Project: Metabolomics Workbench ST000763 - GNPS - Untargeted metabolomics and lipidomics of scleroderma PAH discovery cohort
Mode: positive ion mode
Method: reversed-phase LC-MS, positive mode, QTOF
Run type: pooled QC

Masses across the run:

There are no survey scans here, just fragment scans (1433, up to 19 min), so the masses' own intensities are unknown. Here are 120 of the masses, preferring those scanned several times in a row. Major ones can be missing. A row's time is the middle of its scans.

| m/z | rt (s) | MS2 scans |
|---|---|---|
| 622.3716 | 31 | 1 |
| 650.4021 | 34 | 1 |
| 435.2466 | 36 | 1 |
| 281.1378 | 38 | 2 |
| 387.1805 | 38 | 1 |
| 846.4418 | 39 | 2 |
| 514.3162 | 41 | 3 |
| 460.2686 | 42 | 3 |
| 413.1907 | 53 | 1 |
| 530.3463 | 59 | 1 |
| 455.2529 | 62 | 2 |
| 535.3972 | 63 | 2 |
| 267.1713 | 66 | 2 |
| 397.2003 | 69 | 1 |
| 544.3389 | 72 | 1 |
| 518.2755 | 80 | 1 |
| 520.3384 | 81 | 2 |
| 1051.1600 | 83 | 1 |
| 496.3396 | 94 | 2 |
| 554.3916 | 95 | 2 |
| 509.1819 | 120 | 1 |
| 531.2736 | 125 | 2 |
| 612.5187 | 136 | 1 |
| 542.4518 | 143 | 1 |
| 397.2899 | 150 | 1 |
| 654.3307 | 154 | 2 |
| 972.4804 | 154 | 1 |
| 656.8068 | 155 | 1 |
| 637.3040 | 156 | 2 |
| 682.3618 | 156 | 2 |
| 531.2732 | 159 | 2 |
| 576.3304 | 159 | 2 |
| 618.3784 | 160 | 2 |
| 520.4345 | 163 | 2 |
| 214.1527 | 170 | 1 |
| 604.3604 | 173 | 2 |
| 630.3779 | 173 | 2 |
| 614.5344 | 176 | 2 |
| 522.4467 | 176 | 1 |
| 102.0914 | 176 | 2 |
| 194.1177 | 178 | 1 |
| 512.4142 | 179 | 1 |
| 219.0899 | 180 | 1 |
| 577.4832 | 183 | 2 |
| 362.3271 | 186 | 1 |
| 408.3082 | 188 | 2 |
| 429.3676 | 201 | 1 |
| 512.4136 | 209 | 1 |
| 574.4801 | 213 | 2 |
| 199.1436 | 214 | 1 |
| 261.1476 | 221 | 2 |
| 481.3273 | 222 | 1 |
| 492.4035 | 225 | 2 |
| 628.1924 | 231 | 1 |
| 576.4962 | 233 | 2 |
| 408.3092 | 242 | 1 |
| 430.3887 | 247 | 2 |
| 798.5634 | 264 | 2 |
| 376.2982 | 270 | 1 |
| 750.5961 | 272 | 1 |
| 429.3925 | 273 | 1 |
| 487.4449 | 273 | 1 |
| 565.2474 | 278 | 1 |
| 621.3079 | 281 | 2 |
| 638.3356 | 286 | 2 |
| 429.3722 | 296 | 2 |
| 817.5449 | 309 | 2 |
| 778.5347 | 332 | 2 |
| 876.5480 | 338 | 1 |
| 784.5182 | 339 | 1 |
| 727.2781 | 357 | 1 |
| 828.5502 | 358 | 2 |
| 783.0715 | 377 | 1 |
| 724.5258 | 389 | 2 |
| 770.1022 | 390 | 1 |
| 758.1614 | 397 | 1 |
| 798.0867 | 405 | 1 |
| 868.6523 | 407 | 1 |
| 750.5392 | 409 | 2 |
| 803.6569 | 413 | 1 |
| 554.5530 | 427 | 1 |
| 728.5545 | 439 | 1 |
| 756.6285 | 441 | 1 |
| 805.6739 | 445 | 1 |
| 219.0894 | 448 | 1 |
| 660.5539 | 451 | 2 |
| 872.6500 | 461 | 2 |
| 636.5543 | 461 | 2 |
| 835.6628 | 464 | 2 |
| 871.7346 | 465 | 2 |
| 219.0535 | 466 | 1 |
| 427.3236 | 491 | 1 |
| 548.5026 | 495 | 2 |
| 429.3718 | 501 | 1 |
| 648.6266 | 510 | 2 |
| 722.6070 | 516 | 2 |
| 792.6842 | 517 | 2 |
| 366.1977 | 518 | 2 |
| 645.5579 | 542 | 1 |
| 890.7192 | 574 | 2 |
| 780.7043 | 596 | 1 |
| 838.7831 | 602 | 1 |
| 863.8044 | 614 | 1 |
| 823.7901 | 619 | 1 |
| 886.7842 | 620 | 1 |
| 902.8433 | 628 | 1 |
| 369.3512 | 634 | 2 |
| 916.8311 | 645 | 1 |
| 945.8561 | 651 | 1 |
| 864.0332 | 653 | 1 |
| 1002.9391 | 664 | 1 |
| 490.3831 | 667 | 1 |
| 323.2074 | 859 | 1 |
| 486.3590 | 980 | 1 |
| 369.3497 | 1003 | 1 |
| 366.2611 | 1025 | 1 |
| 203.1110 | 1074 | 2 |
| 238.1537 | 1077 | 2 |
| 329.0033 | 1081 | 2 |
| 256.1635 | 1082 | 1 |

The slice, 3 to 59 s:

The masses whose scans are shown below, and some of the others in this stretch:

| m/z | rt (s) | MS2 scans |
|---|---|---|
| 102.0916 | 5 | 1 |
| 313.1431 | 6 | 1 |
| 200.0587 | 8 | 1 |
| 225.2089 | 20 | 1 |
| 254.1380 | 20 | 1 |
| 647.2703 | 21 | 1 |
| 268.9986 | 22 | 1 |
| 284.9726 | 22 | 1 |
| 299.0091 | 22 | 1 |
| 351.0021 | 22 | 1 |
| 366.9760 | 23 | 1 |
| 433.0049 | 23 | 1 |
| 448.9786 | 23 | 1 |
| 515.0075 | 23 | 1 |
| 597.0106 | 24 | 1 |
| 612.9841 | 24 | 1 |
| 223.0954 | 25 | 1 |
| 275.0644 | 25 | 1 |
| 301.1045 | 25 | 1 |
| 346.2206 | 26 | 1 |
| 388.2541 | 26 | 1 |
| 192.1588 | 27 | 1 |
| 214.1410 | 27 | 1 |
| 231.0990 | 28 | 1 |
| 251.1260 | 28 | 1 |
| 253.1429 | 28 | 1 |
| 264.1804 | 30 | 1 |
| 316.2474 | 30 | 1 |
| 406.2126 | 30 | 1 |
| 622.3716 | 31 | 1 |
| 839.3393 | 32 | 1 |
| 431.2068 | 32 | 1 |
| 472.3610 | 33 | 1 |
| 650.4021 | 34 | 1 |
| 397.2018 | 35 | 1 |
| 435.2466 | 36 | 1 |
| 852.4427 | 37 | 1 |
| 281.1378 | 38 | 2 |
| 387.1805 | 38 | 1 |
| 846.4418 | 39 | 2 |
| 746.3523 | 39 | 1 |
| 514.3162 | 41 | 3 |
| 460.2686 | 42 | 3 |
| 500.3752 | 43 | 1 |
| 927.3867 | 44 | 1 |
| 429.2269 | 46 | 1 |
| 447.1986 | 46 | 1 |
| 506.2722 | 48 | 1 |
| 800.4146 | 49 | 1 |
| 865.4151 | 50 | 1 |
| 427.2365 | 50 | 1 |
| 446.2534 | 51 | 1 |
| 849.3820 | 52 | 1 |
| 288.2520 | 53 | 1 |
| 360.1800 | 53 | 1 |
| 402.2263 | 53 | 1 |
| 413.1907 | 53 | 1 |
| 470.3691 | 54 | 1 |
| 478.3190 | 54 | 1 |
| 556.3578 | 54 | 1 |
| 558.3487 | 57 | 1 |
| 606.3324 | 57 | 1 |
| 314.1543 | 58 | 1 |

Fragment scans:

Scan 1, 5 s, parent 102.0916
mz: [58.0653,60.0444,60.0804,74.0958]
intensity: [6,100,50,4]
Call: Mass differences fit C2H2O to 60.0804, C3H6 to 60.0444. Ion formula probably C5H12NO+.

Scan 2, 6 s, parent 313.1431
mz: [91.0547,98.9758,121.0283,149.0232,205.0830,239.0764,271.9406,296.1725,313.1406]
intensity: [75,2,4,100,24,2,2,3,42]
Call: Fragments: 149.0232 C8H5O3+, 91.0547 C7H7+. Likely Benzyl butyl phthalate, CCCCOC(=O)c1ccccc1C(=O)OCc1ccccc1 or a close isomer (C19H20O4, [M+H]+). Likely class: Benzene and substituted derivatives.
Candidates for C19H20O4 [M+H]+, with the chance of each: Benzyl butyl phthalate, CCCCOC(=O)c1ccccc1C(=O)OCc1ccccc1: 45% | none of these: 55%

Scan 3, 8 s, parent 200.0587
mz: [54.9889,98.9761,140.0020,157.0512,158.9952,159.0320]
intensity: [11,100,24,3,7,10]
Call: Reads as calcium adduct ion (CaC7H14NO3+).

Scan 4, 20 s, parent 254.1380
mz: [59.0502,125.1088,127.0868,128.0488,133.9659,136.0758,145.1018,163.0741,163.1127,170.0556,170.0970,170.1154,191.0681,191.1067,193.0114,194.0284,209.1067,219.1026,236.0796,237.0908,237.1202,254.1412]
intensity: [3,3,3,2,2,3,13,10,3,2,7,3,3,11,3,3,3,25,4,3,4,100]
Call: Mass differences fit H2O + NH3 to 219.1026. Ion formula probably C13H20NO4+.

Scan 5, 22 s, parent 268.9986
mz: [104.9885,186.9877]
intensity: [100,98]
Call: Reads as salt cluster ion (C6H9O6Na4+). This scan alone may not settle the call.

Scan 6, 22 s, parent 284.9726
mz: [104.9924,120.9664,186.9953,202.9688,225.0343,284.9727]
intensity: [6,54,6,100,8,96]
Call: Reads as inorganic or metal-containing ion.

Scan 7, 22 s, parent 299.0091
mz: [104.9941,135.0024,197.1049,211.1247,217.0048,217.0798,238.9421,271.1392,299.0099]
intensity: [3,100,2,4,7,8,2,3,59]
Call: Ranked ion formulas (unconfirmed): C7H12N2O7PS+ 0.10.

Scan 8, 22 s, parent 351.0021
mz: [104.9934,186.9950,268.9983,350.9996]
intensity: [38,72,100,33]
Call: Reads as salt cluster ion (C8H12O8Na5+).

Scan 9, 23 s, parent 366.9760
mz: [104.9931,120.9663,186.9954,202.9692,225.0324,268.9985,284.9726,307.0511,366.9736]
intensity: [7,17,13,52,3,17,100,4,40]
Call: Reads as inorganic or metal-containing ion.

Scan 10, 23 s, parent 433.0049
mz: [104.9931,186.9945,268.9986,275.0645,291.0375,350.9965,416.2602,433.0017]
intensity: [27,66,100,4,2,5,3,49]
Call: Reads as salt cluster ion (C10H15O10Na6+).

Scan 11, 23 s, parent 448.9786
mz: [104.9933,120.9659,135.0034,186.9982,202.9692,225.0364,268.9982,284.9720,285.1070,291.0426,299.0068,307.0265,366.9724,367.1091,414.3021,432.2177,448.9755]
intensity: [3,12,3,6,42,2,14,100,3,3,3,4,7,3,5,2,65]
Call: Reads as inorganic or metal-containing ion.

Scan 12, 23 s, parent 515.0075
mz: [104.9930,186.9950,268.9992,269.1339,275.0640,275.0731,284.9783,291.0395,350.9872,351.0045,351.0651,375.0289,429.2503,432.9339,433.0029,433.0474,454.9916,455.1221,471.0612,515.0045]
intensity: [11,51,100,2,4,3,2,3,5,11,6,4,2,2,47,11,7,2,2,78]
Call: Reads as salt cluster ion (C12H18O12Na7+).

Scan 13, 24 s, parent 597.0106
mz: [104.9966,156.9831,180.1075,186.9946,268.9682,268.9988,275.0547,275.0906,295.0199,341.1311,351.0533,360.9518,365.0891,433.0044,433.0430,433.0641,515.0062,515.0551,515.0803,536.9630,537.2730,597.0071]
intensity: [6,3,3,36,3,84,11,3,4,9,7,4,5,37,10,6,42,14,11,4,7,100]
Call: Reads as salt cluster ion (C14H21O14Na8+).

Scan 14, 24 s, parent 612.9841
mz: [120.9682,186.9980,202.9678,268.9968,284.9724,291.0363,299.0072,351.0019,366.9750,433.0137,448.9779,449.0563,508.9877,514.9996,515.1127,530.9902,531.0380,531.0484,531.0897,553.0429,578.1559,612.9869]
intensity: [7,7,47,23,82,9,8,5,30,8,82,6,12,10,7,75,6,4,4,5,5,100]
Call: Reads as inorganic or metal-containing ion. This scan alone may not settle the call.

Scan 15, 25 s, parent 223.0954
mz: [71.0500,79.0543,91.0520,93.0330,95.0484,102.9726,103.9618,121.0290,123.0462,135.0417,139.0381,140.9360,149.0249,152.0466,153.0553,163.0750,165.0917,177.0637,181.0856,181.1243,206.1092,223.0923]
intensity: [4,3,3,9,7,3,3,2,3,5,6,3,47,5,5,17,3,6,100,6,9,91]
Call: Mass differences fit C2H2O to 181.0856, C2H4O2 to 163.0750. Low-mass fragments fit 153.0553 C8H9O3+.

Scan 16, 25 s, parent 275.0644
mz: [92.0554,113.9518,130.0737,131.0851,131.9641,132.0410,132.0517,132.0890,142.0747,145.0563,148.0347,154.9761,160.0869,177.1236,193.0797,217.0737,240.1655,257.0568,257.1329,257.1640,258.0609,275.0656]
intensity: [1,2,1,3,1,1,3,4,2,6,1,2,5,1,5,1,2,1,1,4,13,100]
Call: Unassigned.

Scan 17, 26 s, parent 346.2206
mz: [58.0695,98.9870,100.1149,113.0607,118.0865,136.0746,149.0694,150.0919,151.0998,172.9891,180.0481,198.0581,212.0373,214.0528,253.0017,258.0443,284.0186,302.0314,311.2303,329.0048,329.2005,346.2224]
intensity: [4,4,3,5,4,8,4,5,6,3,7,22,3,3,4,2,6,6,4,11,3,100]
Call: Ion formula probably C17H32NO6+. This spectrum alone may not be enough to confirm it.

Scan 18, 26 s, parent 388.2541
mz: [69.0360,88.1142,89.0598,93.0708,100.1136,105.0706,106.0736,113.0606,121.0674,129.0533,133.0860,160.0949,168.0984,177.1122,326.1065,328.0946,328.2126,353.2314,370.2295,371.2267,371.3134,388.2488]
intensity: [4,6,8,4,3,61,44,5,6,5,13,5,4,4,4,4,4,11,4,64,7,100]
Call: Low-mass fragments fit 113.0606 C6H9O2+, 105.0706 C8H9+, 93.0708 C7H9+, 89.0598 C4H9O2+.

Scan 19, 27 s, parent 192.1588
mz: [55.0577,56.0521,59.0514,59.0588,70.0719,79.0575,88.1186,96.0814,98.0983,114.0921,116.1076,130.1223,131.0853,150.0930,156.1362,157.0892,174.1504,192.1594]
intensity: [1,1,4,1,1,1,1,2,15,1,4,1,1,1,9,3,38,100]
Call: Mass differences fit H2O to 174.1504. Ion formula probably C9H22NO3+. This spectrum alone may not be enough to confirm it.
Candidates for C9H21NO3 [M+H]+, with the chance of each: Triisopropanolamine, CC(O)CN(CC(C)O)CC(C)O: 55% | none of these: 45%

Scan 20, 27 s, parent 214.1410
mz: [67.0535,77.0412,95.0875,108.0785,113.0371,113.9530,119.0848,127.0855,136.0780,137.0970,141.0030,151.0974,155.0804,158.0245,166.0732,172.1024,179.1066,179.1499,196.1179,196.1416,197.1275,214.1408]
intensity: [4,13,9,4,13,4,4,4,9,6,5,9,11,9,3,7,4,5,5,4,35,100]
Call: Ion formula C9H21NNaO3+; adduct and structure open. Another ion of the same compound would help confirm this.

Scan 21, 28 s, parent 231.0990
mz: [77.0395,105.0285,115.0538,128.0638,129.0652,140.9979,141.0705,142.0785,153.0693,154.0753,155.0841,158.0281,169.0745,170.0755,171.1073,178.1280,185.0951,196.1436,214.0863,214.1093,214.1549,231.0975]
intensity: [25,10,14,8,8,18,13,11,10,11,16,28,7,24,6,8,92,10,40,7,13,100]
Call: Mass differences fit CH2O2 to 185.0951. Low-mass fragments fit 77.0395 C6H5+.

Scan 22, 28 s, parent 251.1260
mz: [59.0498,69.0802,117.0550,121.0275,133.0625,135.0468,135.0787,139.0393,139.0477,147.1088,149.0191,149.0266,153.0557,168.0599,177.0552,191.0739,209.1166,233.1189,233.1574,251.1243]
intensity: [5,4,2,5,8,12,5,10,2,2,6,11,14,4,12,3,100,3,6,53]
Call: Mass differences fit C2H2O to 209.1166. Ranked ion formulas (unconfirmed): C14H19O4+ 0.67. If right, neutral C14H18O4, [M+H]+.

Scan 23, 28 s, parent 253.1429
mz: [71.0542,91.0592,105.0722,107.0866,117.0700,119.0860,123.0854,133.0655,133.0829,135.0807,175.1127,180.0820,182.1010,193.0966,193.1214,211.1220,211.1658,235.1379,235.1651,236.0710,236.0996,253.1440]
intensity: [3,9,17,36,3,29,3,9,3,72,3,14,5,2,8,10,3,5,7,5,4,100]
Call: Mass differences fit C6H10O4 to 107.0866. Low-mass fragments fit 119.0860 C9H11+, 107.0866 C8H11+. Ranked ion formulas (unconfirmed): C14H21O4+ 0.35.

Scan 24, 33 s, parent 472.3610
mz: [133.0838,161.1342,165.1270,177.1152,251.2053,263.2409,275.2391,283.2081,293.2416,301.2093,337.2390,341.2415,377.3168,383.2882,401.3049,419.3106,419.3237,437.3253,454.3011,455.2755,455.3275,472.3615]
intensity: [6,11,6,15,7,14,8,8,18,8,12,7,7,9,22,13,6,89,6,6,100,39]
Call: Mass differences fit H2O + NH3 to 437.3253. Ion formula probably C26H50NO6+. This spectrum alone may not be enough to confirm it.

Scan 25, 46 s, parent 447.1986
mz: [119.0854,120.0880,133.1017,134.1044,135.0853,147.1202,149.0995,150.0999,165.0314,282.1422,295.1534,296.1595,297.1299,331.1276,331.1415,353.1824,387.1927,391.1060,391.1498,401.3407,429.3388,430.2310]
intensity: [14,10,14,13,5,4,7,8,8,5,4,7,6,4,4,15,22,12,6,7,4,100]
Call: Low-mass fragments fit 133.1017 C10H13+, 119.0854 C9H11+.

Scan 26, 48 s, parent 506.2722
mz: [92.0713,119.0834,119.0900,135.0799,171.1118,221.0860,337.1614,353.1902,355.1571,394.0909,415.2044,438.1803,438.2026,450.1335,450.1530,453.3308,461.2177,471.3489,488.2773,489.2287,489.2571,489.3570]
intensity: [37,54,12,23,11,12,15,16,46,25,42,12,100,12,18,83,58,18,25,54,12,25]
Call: Mass differences fit C2H7N to 461.2177. Low-mass fragments fit 92.0713 C3H10NO2+.

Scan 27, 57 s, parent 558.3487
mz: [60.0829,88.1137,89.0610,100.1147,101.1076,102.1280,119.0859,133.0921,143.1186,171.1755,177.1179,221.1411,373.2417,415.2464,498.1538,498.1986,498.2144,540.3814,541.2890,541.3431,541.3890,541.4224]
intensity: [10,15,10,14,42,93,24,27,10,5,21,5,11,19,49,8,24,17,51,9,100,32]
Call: Low-mass fragments fit 143.1186 C7H15N2O+, 119.0859 C9H11+, 102.1280 C6H16N+, 101.1076 C5H13N2+.

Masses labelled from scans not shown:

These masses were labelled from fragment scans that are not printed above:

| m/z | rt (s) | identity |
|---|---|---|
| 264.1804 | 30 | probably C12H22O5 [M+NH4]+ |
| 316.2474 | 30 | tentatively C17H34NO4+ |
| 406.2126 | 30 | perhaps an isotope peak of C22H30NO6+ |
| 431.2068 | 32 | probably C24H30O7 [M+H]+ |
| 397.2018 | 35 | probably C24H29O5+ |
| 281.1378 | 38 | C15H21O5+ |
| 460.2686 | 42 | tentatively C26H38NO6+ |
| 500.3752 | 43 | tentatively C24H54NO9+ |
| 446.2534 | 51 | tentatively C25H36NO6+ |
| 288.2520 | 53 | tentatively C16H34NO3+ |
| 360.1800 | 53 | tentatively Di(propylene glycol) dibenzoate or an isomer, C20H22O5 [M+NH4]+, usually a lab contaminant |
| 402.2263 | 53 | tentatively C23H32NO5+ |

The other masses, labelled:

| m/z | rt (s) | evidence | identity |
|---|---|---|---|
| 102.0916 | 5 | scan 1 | tentatively C5H12NO+ |
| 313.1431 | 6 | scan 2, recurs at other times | likely Benzyl butyl phthalate or an isomer, C19H20O4 [M+H]+, usually a lab contaminant (perhaps background, or a peak's tail) |
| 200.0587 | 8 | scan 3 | probably a calcium adduct ion |
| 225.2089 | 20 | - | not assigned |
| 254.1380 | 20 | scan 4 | tentatively C13H20NO4+ |
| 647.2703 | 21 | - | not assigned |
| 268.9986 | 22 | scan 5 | probably a salt cluster ion |
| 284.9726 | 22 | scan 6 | probably an inorganic or metal-containing ion |
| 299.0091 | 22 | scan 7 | not assigned |
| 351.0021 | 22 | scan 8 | probably a salt cluster ion |
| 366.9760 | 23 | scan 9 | probably an inorganic or metal-containing ion |
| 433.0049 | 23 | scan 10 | probably a salt cluster ion |
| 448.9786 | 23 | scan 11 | probably an inorganic or metal-containing ion |
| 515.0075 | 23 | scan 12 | probably a salt cluster ion |
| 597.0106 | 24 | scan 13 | probably a salt cluster ion |
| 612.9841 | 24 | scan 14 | probably an inorganic or metal-containing ion |
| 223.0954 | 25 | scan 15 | not assigned |
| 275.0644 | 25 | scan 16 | not assigned |
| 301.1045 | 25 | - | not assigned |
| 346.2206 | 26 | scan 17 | tentatively C17H32NO6+ |
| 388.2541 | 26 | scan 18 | not assigned |
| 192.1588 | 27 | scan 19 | tentatively C9H22NO3+ |
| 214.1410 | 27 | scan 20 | probably C9H21NNaO3+ |
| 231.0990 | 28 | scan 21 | not assigned |
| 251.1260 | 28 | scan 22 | not assigned |
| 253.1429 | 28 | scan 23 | not assigned |
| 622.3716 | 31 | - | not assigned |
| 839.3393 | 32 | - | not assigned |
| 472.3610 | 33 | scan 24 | tentatively C26H50NO6+ |
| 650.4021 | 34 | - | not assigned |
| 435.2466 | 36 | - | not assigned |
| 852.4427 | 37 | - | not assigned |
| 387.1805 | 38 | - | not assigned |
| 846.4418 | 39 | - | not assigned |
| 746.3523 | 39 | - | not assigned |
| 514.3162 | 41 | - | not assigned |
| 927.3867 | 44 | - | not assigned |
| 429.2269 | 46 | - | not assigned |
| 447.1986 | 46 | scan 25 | not assigned |
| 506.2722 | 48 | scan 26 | not assigned |
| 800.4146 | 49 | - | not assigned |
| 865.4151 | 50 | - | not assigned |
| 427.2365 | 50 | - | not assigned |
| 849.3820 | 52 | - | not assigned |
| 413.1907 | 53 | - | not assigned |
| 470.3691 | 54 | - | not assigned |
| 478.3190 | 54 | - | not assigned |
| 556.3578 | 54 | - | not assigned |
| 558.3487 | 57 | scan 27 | not assigned |
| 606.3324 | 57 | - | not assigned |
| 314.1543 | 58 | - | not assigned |